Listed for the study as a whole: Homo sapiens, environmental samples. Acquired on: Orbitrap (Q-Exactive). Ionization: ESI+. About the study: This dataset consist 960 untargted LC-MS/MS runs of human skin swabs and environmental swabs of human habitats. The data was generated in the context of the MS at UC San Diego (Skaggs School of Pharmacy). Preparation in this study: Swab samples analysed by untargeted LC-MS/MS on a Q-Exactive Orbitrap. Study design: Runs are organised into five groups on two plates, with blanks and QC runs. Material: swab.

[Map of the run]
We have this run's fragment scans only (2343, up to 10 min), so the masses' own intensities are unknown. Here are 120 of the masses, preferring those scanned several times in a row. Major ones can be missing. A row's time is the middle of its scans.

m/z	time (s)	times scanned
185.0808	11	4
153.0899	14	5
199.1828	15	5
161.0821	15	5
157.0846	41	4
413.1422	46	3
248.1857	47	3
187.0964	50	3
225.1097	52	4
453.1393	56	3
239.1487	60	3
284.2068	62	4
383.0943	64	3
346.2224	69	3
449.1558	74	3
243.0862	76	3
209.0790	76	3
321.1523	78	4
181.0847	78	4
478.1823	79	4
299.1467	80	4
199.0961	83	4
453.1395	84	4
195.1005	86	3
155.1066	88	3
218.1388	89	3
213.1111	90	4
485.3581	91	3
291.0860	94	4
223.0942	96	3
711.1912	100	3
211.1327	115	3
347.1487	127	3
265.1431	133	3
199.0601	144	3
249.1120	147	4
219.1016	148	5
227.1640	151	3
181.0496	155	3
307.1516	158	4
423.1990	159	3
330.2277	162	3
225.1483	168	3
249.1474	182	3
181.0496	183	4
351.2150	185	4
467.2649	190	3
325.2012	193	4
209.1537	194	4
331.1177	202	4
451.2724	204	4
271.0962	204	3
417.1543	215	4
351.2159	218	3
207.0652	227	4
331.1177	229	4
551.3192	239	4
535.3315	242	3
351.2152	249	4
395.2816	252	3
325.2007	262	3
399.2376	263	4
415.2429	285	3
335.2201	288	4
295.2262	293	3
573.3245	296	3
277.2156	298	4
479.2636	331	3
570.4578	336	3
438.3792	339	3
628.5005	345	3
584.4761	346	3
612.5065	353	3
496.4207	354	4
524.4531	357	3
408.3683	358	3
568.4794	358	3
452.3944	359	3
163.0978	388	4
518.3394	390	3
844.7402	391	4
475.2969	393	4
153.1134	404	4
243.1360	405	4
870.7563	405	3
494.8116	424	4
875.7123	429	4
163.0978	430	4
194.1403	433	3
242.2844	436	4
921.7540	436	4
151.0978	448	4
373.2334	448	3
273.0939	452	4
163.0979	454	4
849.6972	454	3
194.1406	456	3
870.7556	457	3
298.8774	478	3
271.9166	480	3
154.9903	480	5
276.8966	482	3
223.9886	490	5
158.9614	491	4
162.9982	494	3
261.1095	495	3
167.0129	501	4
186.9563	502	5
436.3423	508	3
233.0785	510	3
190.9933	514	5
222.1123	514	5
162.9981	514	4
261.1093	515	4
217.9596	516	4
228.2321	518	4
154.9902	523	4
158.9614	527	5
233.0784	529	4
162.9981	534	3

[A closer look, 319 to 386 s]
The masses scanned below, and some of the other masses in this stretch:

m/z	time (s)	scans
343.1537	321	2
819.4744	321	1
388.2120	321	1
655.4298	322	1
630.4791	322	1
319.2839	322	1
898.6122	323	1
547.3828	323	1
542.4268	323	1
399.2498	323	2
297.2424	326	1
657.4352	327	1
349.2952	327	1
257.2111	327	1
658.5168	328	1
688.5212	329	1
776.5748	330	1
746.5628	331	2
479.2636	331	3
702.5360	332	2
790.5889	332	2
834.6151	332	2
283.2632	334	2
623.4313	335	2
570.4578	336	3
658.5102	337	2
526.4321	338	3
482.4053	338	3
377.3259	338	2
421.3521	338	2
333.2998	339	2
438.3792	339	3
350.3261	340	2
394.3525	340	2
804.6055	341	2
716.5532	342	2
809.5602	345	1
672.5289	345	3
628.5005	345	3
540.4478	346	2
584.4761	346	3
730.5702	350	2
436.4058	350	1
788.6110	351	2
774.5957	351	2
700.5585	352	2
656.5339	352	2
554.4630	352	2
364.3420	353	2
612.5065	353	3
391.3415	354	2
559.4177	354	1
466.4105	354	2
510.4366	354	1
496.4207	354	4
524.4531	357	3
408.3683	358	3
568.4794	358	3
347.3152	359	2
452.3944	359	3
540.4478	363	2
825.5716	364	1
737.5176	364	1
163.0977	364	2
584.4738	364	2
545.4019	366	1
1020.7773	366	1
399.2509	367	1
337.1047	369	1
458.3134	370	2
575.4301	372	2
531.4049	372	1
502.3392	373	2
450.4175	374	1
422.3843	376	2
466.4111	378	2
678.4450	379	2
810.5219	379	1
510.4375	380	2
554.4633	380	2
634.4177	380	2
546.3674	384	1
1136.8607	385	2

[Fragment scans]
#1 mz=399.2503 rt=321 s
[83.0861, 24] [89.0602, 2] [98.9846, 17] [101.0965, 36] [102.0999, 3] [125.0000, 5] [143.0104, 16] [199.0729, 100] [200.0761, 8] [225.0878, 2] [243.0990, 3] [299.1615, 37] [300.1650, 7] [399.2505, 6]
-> Putatively Tri(butoxyethyl)phosphate (C18H39O7P, [M+H]+): CCCCOCCOP(=O)(OCCOCCCC)OCCOCCCC. (Organic phosphoric acids and derivatives).
Peak formulas, by exact mass:
83.0861 C6H11+
98.9846 H4O4P+
101.0965 C6H13O+ (piece *CCOCCCC)
125.0000 C2H6O4P+
143.0104 C2H8O5P+
199.0729 C6H16O5P+
225.0878 C8H18O5P+
243.0990 C8H20O6P+
299.1615 C12H28O6P+ (piece *OP(=O)(OCCOCCCC)OCCOCCCC)
399.2505 precursor

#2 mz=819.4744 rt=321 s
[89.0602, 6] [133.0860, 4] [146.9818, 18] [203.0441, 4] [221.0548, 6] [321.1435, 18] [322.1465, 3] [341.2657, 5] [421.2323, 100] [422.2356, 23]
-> Appears at about the same time as scan 1, and together they fit one molecule, C18H39O7P, as [M+H]+ there and [2M+Na]+ here. That would make the ion C36H78NaO14P2+.
Peak formulas, by exact mass:
89.0602 C4H9O2+
133.0860 C6H13O3+
221.0548 C6H15NaO5P+
321.1435 C12H27NaO6P+
341.2657 C18H38NaO4+
421.2323 C18H39NaO7P+

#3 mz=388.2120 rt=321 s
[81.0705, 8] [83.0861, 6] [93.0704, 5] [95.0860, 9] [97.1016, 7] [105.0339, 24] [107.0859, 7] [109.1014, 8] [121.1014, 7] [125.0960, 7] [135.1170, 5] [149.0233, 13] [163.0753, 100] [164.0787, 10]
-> Ion formula C22H30NO5+; adduct and structure open. (p = 0.98).
Peak formulas, by exact mass:
81.0705 C6H9+
83.0861 C6H11+
93.0704 C7H9+
95.0860 C7H11+
97.1016 C7H13+
105.0339 C7H5O+
107.0859 C8H11+
109.1014 C8H13+
121.1014 C9H13+
135.1170 C10H15+
149.0233 C8H5O3+
163.0753 C10H11O2+

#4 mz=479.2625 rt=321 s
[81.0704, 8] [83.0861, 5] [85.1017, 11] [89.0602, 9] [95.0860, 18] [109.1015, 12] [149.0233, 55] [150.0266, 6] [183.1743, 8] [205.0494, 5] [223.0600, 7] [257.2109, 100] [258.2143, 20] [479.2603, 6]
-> Best ion formula, uncertain: C21H44NaO8S+. A better scan would help confirm this. (p = 0.50).
Peak formulas, by exact mass:
81.0704 C6H9+
83.0861 C6H11+
85.1017 C6H13+
89.0602 C4H9O2+
95.0860 C7H11+
109.1015 C8H13+
149.0233 C8H5O3+
183.1743 C12H23O+
257.2109 C15H29O3+
479.2603 precursor
Possible structures for C21H44O8S [M+Na]+ (probability):
34% CCCCCCCCCCCCCOCCOCCOCCOCCOS(=O)(=O)O
66% other

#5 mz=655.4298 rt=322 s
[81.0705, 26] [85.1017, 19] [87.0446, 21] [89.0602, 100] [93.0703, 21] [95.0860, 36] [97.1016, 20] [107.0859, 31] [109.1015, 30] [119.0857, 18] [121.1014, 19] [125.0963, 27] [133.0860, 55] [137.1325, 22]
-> Fragments with one fitting formula: 137.1325 C10H17+, 133.0860 C6H13O3+, 121.1014 C9H13+, 119.0857 C9H11+, 109.1015 C8H13+, 107.0859 C8H11+, 97.1016 C7H13+, 95.0860 C7H11+, 93.0703 C7H9+, 89.0602 C4H9O2+, 87.0446 C4H7O2+, 85.1017 C6H13+, 81.0705 C6H9+. Commonly read as 133.0860 (polyethylene glycol unit), 89.0602 (polyethylene glycol unit), though other structures fit.

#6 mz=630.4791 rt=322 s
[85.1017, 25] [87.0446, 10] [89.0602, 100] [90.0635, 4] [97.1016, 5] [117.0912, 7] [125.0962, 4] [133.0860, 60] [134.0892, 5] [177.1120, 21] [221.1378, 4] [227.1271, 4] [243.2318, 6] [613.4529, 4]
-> Level 3: related to the [M+NH4]+ ion of Polidocanol, CCCCCCCCCCCCOCCOCCOCCOCCOCCOCCOCCOCCOCCO, with +CH2O (+30.0106 Da). That gives C31H64O11 ([M+NH4]+). The formula is firmer than the structure.
Peak formulas, by exact mass:
85.1017 C6H13+
87.0446 C4H7O2+
89.0602 C4H9O2+
97.1016 C7H13+
117.0912 C6H13O2+
133.0860 C6H13O3+
177.1120 C8H17O4+
221.1378 C10H21O5+
243.2318 C15H31O2+
613.4529 C31H65O11+ (NH3 lost)

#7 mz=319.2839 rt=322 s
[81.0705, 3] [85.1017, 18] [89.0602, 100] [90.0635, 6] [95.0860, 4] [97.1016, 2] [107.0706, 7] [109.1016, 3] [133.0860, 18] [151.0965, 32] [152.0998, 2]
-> Formula C18H38O4, ion [M+H]+. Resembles Triethylene Glycol Monododecyl Ether (CCCCCCCCCCCCOCCOCCOCCO) but not peak for peak; possibly an isomer. Chain isomers are possible.
Peak formulas, by exact mass:
85.1017 C6H13+
97.1016 C7H13+
107.0706 C4H11O3+
151.0965 C6H15O4+

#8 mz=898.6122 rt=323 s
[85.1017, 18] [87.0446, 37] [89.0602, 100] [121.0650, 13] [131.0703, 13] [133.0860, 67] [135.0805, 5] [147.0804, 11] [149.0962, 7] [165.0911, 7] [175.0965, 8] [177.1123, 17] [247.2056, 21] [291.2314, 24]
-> [M+NH4]+ of C45H84O16; a weak lead is CCCCCCCCCc1ccc(OCCOCCOCCOCCOCCOCCOCCOCCOCCOCCOCCOCCOCCOCCOCCO)cc1 or something close to it. (p = 0.52).
Peak formulas, by exact mass:
85.1017 C6H13+
87.0446 C4H7O2+
89.0602 C4H9O2+
121.0650 C8H9O+
131.0703 C6H11O3+
133.0860 C6H13O3+
147.0804 C10H11O+
149.0962 C10H13O+
165.0911 C10H13O2+
175.0965 C8H15O4+
177.1123 C8H17O4+
247.2056 C17H27O+
291.2314 C19H31O2+
Possible structures for C45H84O16 [M+NH4]+ (probability):
39% CCCCCCCCCc1ccc(OCCOCCOCCOCCOCCOCCOCCOCCOCCOCCOCCOCCOCCOCCOCCO)cc1
4% CCC(C)CCC(CC)c1ccc(OCCOCCOCCOCCOCCOCCOCCOCCOCCOCCOCCOCCOCCOCCOCCO)cc1
57% other

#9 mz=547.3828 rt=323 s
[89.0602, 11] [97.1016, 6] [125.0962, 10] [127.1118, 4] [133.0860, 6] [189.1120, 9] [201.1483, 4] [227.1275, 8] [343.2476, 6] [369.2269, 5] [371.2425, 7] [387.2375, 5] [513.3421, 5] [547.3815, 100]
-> Likely formula C27H56O9 ([M+Na]+, ion C27H56NaO9+). (p = 0.84). Likely class: Organooxygen compounds. This ion alone may not settle the call.
Peak formulas, by exact mass:
89.0602 C4H9O2+
97.1016 C7H13+
127.1118 C8H15O+
133.0860 C6H13O3+
189.1120 C9H17O4+
201.1483 C11H21O3+
227.1275 C12H19O4+
547.3815 precursor

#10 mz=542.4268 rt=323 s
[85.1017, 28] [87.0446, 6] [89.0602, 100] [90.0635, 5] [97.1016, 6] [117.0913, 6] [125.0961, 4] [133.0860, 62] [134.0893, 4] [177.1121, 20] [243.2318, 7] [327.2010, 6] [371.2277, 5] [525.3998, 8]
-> Elutes with scan 9, and the two masses fit one molecule, C27H56O9, as [M+Na]+ there and [M+NH4]+ here. The ion is then C27H60NO9+.
Peak formulas, by exact mass:
85.1017 C6H13+
87.0446 C4H7O2+
89.0602 C4H9O2+
97.1016 C7H13+
117.0913 C6H13O2+
133.0860 C6H13O3+
177.1121 C8H17O4+
243.2318 C15H31O2+
327.2010 C14H31O8+
371.2277 C16H35O9+
525.3998 C27H57O9+ (NH3 lost)

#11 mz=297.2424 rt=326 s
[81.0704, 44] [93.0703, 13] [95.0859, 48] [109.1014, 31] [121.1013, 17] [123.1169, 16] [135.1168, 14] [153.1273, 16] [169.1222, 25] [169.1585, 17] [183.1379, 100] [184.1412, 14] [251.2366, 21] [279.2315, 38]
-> Ion formula C18H33O3+; adduct and structure open. (p = 1.00).
Peak formulas, by exact mass:
81.0704 C6H9+
93.0703 C7H9+
95.0859 C7H11+
109.1014 C8H13+
121.1013 C9H13+
123.1169 C9H15+
135.1168 C10H15+
153.1273 C10H17O+
169.1222 C10H17O2+
169.1585 C11H21O+
183.1379 C11H19O2+
251.2366 C17H31O+ (CH2O2 lost)
279.2315 C18H31O2+ (H2O lost)

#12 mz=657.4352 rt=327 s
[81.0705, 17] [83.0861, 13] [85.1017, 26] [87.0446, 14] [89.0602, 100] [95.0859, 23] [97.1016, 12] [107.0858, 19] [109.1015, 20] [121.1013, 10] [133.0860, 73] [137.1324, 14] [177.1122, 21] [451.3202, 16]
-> Ion C39H61O8+; neutral C39H60O8, RDBE 10; structure open.
Peak formulas, by exact mass:
81.0705 C6H9+
83.0861 C6H11+
85.1017 C6H13+
87.0446 C4H7O2+
95.0859 C7H11+
97.1016 C7H13+
107.0858 C8H11+
109.1015 C8H13+
121.1013 C9H13+
137.1324 C10H17+
451.3202 C30H43O3+

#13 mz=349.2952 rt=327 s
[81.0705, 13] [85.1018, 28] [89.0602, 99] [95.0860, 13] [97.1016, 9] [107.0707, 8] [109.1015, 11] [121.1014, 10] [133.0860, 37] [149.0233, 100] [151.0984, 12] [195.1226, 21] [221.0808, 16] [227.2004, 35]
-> Likely formula C19H40O5 ([M+H]+, ion C19H41O5+). (p = 0.95). Likely class: Organooxygen compounds.
Peak formulas, by exact mass:
81.0705 C6H9+
85.1018 C6H13+
95.0860 C7H11+
97.1016 C7H13+
107.0707 C4H11O3+
109.1015 C8H13+
121.1014 C9H13+
195.1226 C8H19O5+
Possible structures for C19H40O5 [M+H]+ (probability):
48% 2-[2-[2-(2-undecoxyethoxy)ethoxy]ethoxy]ethanol, CCCCCCCCCCCOCCOCCOCCOCCO
8% 2-[2-[2-[2-(3-methyldecoxy)ethoxy]ethoxy]ethoxy]ethanol, CCCCCCCC(C)CCOCCOCCOCCOCCO
6% 2-[2-[2-[2-(9-methyldecoxy)ethoxy]ethoxy]ethoxy]ethanol, CC(C)CCCCCCCCOCCOCCOCCOCCO
4% 2-[2-[2-[2-(2-methyldecoxy)ethoxy]ethoxy]ethoxy]ethanol, CCCCCCCCC(C)COCCOCCOCCOCCO
3% 2-[2-[2-[2-(8-methyldecoxy)ethoxy]ethoxy]ethoxy]ethanol, CCC(C)CCCCCCCOCCOCCOCCOCCO
31% other

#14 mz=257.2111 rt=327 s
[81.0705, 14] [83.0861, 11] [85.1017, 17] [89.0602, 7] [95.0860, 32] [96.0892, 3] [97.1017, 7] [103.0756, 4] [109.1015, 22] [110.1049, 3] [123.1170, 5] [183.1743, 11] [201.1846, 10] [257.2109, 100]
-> Ion formula C15H29O3+; adduct and structure open. (p = 1.00).
Peak formulas, by exact mass:
81.0705 C6H9+
83.0861 C6H11+
85.1017 C6H13+
95.0860 C7H11+
97.1017 C7H13+
103.0756 C5H11O2+
109.1015 C8H13+
123.1170 C9H15+
183.1743 C12H23O+ (C3H6O2 lost)
201.1846 C12H25O2+ (C3H4O lost)
257.2109 precursor

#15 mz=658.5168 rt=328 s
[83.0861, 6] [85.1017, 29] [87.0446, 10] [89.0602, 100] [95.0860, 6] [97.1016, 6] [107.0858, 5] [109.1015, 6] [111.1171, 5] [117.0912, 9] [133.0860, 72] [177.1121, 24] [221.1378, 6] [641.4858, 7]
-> Fragments with one fitting formula: 133.0860 C6H13O3+, 117.0912 C6H13O2+, 111.1171 C8H15+, 109.1015 C8H13+, 107.0858 C8H11+, 97.1016 C7H13+, 95.0860 C7H11+, 89.0602 C4H9O2+, 87.0446 C4H7O2+, 85.1017 C6H13+, 83.0861 C6H11+. Commonly read as 133.0860 (polyethylene glycol unit), 89.0602 (polyethylene glycol unit), though other structures fit.

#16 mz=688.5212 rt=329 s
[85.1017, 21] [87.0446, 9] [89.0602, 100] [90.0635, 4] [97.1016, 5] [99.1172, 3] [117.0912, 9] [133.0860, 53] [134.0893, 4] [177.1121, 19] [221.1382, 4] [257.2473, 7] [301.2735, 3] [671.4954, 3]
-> Level 3: related to the [M+NH4]+ ion of Polidocanol, CCCCCCCCCCCCOCCOCCOCCOCCOCCOCCOCCOCCOCCO, with +C4H8O2 (+88.0524 Da). That gives C34H70O12 ([M+NH4]+). The scaffold is a hypothesis.
Peak formulas, by exact mass:
85.1017 C6H13+
87.0446 C4H7O2+
89.0602 C4H9O2+
97.1016 C7H13+
99.1172 C7H15+
117.0912 C6H13O2+
133.0860 C6H13O3+
177.1121 C8H17O4+
221.1382 C10H21O5+
257.2473 C16H33O2+
301.2735 C18H37O3+
671.4954 C34H71O12+ (NH3 lost)

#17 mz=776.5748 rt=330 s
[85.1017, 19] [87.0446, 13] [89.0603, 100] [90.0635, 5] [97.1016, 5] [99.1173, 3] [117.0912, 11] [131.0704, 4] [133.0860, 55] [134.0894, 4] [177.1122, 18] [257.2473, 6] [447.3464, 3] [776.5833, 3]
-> Likely formula C38H78O14 ([M+NH4]+, ion C38H82NO14+). (p = 0.90). Likely class: Organooxygen compounds.
Peak formulas, by exact mass:
85.1017 C6H13+
87.0446 C4H7O2+
89.0603 C4H9O2+
97.1016 C7H13+
117.0912 C6H13O2+
131.0704 C6H11O3+
133.0860 C6H13O3+
177.1122 C8H17O4+
257.2473 C16H33O2+

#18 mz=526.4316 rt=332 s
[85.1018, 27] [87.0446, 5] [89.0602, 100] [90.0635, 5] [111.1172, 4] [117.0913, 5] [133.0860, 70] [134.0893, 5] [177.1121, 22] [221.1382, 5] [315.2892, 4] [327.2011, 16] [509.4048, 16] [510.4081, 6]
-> Likely formula C27H56O8 ([M+NH4]+, ion C27H60NO8+). (p = 0.95). Likely class: Organooxygen compounds.
Peak formulas, by exact mass:
85.1018 C6H13+
87.0446 C4H7O2+
111.1172 C8H15+
117.0913 C6H13O2+
327.2011 C14H31O8+
509.4048 C27H57O8+ (NH3 lost)
Possible structures for C27H56O8 [M+NH4]+ (probability):
19% CCCCCCCCCCCCCOCCOCCOCCOCCOCCOCCOCCO
10% CCCCCCCCCCCC(C)OCCOCCOCCOCCOCCOCCOCCO (in silico)
71% other

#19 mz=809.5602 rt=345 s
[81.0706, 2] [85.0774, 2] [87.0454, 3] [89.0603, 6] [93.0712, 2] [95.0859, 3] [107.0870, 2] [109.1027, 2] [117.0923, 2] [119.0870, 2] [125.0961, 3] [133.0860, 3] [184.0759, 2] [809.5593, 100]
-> Fragments with one fitting formula: 133.0860 C6H13O3+, 95.0859 C7H11+, 89.0603 C4H9O2+, 81.0706 C6H9+. Commonly read as 133.0860 (polyethylene glycol unit), 89.0603 (polyethylene glycol unit), though other structures fit.

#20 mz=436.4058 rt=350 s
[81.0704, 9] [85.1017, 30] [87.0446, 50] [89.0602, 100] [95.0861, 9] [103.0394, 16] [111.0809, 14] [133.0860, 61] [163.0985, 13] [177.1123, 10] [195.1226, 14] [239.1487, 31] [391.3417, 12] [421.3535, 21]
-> Fragments with one fitting formula: 133.0860 C6H13O3+, 111.0809 C7H11O+, 103.0394 C4H7O3+, 95.0861 C7H11+, 89.0602 C4H9O2+, 87.0446 C4H7O2+, 85.1017 C6H13+, 81.0704 C6H9+. Commonly read as 133.0860 (polyethylene glycol unit), 89.0602 (polyethylene glycol unit), though other structures fit.

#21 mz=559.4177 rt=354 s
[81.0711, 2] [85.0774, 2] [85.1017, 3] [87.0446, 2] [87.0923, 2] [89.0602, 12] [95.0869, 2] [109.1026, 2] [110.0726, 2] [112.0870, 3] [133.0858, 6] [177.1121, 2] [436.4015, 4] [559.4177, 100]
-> [M+Na]+ of C29H60O8; a weak lead is CCCCCCCCCCCCOCCOCCOCCOCCOCCCCCOCCOCCO or something close to it. (p = 0.51). Likely class: Organooxygen compounds. This ion alone may not settle the call.
Peak formulas, by exact mass:
85.1017 C6H13+
87.0446 C4H7O2+
559.4177 precursor

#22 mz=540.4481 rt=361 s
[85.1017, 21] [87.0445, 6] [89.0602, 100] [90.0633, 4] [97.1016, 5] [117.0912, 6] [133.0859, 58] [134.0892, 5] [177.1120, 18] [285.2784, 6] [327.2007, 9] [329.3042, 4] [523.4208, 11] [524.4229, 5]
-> [M+NH4]+ of C28H58O8; a weak lead is CCCCCCCCCCCCCCOCCOCCOCCOCCOCCOCCOCCO or something close to it. (p = 0.53). Likely class: Organooxygen compounds.
Peak formulas, by exact mass:
85.1017 C6H13+
87.0445 C4H7O2+
97.1016 C7H13+
117.0912 C6H13O2+
285.2784 C18H37O2+
327.2007 C14H31O8+
523.4208 C28H59O8+ (NH3 lost)

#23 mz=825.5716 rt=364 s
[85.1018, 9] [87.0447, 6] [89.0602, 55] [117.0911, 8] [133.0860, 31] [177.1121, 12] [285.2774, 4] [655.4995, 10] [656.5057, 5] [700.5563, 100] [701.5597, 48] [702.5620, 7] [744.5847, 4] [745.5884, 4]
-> Fragments with one fitting formula: 133.0860 C6H13O3+, 117.0911 C6H13O2+, 89.0602 C4H9O2+, 87.0447 C4H7O2+, 85.1018 C6H13+. Commonly read as 133.0860 (polyethylene glycol unit), 89.0602 (polyethylene glycol unit), though other structures fit.

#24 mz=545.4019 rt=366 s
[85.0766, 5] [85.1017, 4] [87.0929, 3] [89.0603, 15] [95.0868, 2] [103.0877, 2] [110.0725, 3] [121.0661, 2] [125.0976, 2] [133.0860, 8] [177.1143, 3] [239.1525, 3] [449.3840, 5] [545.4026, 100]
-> Comes out with scan 22, and together they fit one molecule, C28H58O8, as [M+NH4]+ there and [M+Na]+ here. So this ion is probably C28H58NaO8+.
Peak formulas, by exact mass:
85.1017 C6H13+
449.3840 C25H53O6+ (C3H5NaO2 lost)
545.4026 precursor

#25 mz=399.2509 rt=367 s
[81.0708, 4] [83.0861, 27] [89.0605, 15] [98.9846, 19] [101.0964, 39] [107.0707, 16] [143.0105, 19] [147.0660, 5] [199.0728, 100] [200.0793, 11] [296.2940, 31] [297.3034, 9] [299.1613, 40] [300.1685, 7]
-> [M+H]+ of C18H39O7P, probably Tri(butoxyethyl)phosphate, CCCCOCCOP(=O)(OCCOCCCC)OCCOCCCC. (p = 0.89). Likely class: Organic phosphoric acids and derivatives.
Peak formulas, by exact mass:
81.0708 C6H9+
83.0861 C6H11+
89.0605 C4H9O2+
98.9846 H4O4P+
101.0964 C6H13O+ (piece *CCOCCCC)
107.0707 C4H11O3+
143.0105 C2H8O5P+
147.0660 C6H11O4+
199.0728 C6H16O5P+
299.1613 C12H28O6P+ (piece *OP(=O)(OCCOCCCC)OCCOCCCC)
Possible structures for C18H39O7P [M+H]+ (probability):
89% Tri(butoxyethyl)phosphate, CCCCOCCOP(=O)(OCCOCCCC)OCCOCCCC
11% other

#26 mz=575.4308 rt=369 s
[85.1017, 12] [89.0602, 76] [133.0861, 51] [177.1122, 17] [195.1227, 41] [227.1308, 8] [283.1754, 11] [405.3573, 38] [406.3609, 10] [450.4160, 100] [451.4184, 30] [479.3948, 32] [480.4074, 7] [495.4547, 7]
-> Fragments with one fitting formula: 133.0861 C6H13O3+, 89.0602 C4H9O2+, 85.1017 C6H13+. Commonly read as 133.0861 (polyethylene glycol unit), 89.0602 (polyethylene glycol unit), though other structures fit.

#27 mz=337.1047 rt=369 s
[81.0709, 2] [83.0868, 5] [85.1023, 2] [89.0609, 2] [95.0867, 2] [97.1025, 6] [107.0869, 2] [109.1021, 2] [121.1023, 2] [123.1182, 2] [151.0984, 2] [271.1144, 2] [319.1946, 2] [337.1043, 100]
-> Best ion formula, uncertain: C18H18NaO5+. A better scan would help confirm this.

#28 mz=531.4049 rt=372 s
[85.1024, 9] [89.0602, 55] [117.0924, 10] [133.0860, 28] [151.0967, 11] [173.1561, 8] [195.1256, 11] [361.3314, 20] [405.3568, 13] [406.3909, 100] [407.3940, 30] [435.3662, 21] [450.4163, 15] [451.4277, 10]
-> Fragments with one fitting formula: 151.0967 C6H15O4+, 133.0860 C6H13O3+, 89.0602 C4H9O2+. Commonly read as 133.0860 (polyethylene glycol unit), 89.0602 (polyethylene glycol unit), though other structures fit.

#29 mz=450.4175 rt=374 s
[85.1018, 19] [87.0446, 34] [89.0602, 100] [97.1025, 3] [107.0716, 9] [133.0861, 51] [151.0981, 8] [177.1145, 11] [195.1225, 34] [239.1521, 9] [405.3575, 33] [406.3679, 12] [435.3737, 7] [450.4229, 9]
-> Fragments with one fitting formula: 151.0981 C7H11N4+, 133.0861 C6H13O3+, 89.0602 C4H9O2+, 87.0446 C4H7O2+, 85.1018 C6H13+. Commonly read as 133.0861 (polyethylene glycol unit), 89.0602 (polyethylene glycol unit), though other structures fit.

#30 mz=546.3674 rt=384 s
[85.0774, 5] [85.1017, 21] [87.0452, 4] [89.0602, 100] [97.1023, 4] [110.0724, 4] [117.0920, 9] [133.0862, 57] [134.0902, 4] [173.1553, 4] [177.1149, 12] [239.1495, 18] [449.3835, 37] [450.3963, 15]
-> Likely formula C25H52O9S ([M+NH4]+, ion C25H56NO9S+). (p = 0.90). Likely class: Organic sulfuric acids and derivatives.
Peak formulas, by exact mass:
85.1017 C6H13+
89.0602 C4H9O2+
117.0920 C6H13O2+
133.0862 C6H13O3+
177.1149 C11H15NO+•
239.1495 C10H23O6+
449.3835 C25H53O6+ (H3NO3S lost)
Possible structures for C25H52O9S [M+NH4]+ (probability):
47% CCCCCCCCCCCCCCCOCCOCCOCCOCCOCCOS(=O)(=O)O
53% other

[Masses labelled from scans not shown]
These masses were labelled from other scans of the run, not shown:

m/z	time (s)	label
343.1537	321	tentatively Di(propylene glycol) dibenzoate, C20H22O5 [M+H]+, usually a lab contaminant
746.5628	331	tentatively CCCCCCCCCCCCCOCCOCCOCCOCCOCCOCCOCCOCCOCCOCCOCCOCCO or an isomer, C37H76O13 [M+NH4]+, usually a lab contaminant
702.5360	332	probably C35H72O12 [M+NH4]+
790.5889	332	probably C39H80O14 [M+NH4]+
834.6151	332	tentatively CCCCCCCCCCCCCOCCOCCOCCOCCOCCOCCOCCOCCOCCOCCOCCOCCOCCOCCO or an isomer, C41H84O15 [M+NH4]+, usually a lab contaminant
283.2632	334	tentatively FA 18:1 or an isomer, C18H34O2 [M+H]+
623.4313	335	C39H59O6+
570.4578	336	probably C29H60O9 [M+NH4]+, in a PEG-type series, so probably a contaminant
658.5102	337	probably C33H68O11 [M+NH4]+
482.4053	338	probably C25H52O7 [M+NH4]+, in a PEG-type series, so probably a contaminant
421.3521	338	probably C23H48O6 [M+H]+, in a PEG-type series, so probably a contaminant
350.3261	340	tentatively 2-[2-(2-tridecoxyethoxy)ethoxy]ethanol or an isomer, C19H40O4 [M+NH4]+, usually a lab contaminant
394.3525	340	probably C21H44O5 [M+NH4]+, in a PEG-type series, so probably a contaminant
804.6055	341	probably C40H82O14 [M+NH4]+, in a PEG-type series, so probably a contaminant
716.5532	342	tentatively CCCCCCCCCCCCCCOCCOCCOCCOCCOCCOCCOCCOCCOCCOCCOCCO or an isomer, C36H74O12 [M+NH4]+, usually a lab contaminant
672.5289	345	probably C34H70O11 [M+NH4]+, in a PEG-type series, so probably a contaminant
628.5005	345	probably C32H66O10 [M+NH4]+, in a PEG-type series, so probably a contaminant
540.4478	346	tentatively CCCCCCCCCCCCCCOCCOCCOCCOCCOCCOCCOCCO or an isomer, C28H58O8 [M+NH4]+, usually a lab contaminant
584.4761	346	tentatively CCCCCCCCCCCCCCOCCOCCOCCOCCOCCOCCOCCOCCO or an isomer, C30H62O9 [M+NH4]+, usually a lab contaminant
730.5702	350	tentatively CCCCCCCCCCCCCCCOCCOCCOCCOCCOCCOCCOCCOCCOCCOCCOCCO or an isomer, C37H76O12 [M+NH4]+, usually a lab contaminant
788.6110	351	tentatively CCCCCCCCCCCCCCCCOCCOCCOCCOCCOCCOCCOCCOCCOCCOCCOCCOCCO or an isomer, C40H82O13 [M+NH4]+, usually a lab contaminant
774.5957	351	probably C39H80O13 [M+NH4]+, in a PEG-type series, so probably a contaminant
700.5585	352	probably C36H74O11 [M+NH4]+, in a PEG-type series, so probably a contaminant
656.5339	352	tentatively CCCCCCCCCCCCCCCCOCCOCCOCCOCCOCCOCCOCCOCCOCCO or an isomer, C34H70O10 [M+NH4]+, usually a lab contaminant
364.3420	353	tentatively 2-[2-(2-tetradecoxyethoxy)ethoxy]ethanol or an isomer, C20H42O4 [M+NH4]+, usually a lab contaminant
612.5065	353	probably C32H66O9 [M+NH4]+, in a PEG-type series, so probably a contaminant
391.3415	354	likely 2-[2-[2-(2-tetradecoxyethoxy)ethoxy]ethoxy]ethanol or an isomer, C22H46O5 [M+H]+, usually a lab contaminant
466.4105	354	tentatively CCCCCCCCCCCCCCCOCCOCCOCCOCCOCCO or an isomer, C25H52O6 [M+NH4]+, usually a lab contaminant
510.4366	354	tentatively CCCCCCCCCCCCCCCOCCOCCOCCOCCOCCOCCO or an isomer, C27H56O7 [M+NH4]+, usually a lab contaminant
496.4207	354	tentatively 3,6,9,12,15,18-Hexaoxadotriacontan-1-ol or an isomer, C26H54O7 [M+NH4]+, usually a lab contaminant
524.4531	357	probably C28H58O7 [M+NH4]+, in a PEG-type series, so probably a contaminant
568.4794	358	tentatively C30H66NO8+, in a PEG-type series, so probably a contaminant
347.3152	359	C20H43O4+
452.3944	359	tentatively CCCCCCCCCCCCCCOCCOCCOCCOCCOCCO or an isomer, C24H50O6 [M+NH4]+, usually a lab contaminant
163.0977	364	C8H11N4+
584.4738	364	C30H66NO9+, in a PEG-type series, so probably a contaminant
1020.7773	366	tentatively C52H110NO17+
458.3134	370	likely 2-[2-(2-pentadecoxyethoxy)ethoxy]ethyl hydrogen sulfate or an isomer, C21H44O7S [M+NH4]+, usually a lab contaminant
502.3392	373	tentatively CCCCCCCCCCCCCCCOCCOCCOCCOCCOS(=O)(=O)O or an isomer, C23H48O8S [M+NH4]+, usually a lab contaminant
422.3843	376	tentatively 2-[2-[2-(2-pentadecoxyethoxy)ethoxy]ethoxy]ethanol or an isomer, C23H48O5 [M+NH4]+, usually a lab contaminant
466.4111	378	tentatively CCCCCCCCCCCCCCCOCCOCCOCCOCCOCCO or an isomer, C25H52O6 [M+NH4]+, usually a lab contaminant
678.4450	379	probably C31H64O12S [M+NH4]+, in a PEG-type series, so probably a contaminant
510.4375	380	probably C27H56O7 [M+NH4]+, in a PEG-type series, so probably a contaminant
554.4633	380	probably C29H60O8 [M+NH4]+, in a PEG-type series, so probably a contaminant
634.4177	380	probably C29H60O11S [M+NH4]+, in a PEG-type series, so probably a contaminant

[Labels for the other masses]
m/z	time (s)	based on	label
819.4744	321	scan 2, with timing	probably [2M+Na]+ of the molecule that gives 399.2498 (putatively Tri(butoxyethyl)phosphate), usually a lab contaminant
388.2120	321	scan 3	C22H30NO5+
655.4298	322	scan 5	no label
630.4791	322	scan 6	probably C31H64O11 [M+NH4]+
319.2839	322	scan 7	tentatively Triethylene Glycol Monododecyl Ether or an isomer, C18H38O4 [M+H]+, usually a lab contaminant
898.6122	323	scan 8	tentatively CCCCCCCCCc1ccc(OCCOCCOCCOCCOCCOCCOCCOCCOCCOCCOCCOCCOCCOCCOCCO)cc1 or an isomer, C45H84O16 [M+NH4]+, usually a lab contaminant
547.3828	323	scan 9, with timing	probably [M+Na]+ of the molecule that gives 542.4268 (C27H56O9)
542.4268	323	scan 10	probably C27H56O9 [M+NH4]+
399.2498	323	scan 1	putatively Tri(butoxyethyl)phosphate, C18H39O7P [M+H]+, usually a lab contaminant
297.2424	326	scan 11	C18H33O3+
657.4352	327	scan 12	C39H61O8+
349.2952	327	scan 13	probably C19H40O5 [M+H]+
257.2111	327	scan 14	C15H29O3+
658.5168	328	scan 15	no label
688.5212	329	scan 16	probably C34H70O12 [M+NH4]+, in a PEG-type series, so probably a contaminant
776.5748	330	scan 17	probably C38H78O14 [M+NH4]+, in a PEG-type series, so probably a contaminant
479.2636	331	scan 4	tentatively C21H44NaO8S+
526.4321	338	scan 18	probably C27H56O8 [M+NH4]+, in a PEG-type series, so probably a contaminant
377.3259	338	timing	probably [M+H]+ of the molecule that gives 394.3525 (C21H44O5), in a PEG-type series, so probably a contaminant
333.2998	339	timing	probably [M+H]+ of the molecule that gives 350.3261 (tentatively 2-[2-(2-tridecoxyethoxy)ethoxy]ethanol or an isomer), usually a lab contaminant
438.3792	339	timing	probably [M+NH4]+ of the molecule that gives 421.3521 (C23H48O6), in a PEG-type series, so probably a contaminant
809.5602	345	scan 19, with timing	probably [M+Na]+ of the molecule that gives 804.6055 (C40H82O14), in a PEG-type series, so probably a contaminant
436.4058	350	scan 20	no label
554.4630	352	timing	probably [M+NH4]+ of the molecule that gives 559.4177 (tentatively CCCCCCCCCCCCOCCOCCOCCOCCOCCCCCOCCOCCO or an isomer), usually a lab contaminant
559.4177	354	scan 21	tentatively CCCCCCCCCCCCOCCOCCOCCOCCOCCCCCOCCOCCO or an isomer, C29H60O8 [M+Na]+, usually a lab contaminant
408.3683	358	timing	probably [M+NH4]+ of the molecule that gives 391.3415 (C22H46O5), usually a lab contaminant
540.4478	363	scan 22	tentatively CCCCCCCCCCCCCCOCCOCCOCCOCCOCCOCCOCCO or an isomer, C28H58O8 [M+NH4]+, usually a lab contaminant
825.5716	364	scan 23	no label
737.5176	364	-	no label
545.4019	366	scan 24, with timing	probably [M+Na]+ of the molecule that gives 540.4478 (tentatively CCCCCCCCCCCCCCOCCOCCOCCOCCOCCOCCOCCO or an isomer), usually a lab contaminant
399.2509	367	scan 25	likely Tri(butoxyethyl)phosphate, C18H39O7P [M+H]+, usually a lab contaminant
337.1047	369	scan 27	tentatively C18H18NaO5+
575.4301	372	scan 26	no label
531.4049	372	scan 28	no label
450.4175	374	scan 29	no label
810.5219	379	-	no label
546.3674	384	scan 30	probably C25H52O9S [M+NH4]+, in a PEG-type series, so probably a contaminant
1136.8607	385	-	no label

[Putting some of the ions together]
- At 323 s, 2 masses probably come from one molecule, C27H56O9: 542.4268 [M+NH4]+ and 547.3828 [M+Na]+.
- At 323 s, 2 masses probably come from one molecule, putatively Tri(butoxyethyl)phosphate (C18H39O7P), usually a lab contaminant: 399.2498 [M+H]+ and 819.4744 [2M+Na]+.
- At 338 s, 2 masses probably come from one molecule, C23H48O6, in a PEG-type series, so probably a contaminant: 421.3521 [M+H]+ and 438.3792 [M+NH4]+.
- At 340 s, 2 masses probably come from one molecule, tentatively 2-[2-(2-tridecoxyethoxy)ethoxy]ethanol or an isomer (C19H40O4), usually a lab contaminant: 350.3261 [M+NH4]+ and 333.2998 [M+H]+.
- At 340 s, 2 masses probably come from one molecule, C21H44O5, in a PEG-type series, so probably a contaminant: 394.3525 [M+NH4]+ and 377.3259 [M+H]+.
- At 341 s, 2 masses probably come from one molecule, C40H82O14, in a PEG-type series, so probably a contaminant: 804.6055 [M+NH4]+ and 809.5602 [M+Na]+.
- At 354 s, 2 masses probably come from one molecule, likely 2-[2-[2-(2-tetradecoxyethoxy)ethoxy]ethoxy]ethanol or an isomer (C22H46O5), usually a lab contaminant: 391.3415 [M+H]+ and 408.3683 [M+NH4]+.
- At 354 s, 2 masses probably come from one molecule, tentatively CCCCCCCCCCCCOCCOCCOCCOCCOCCCCCOCCOCCO or an isomer (C29H60O8), usually a lab contaminant: 559.4177 [M+Na]+ and 554.4630 [M+NH4]+.
- At 363 s, 2 masses probably come from one molecule, tentatively CCCCCCCCCCCCCCOCCOCCOCCOCCOCCOCCOCCO or an isomer (C28H58O8), usually a lab contaminant: 540.4478 [M+NH4]+ and 545.4019 [M+Na]+.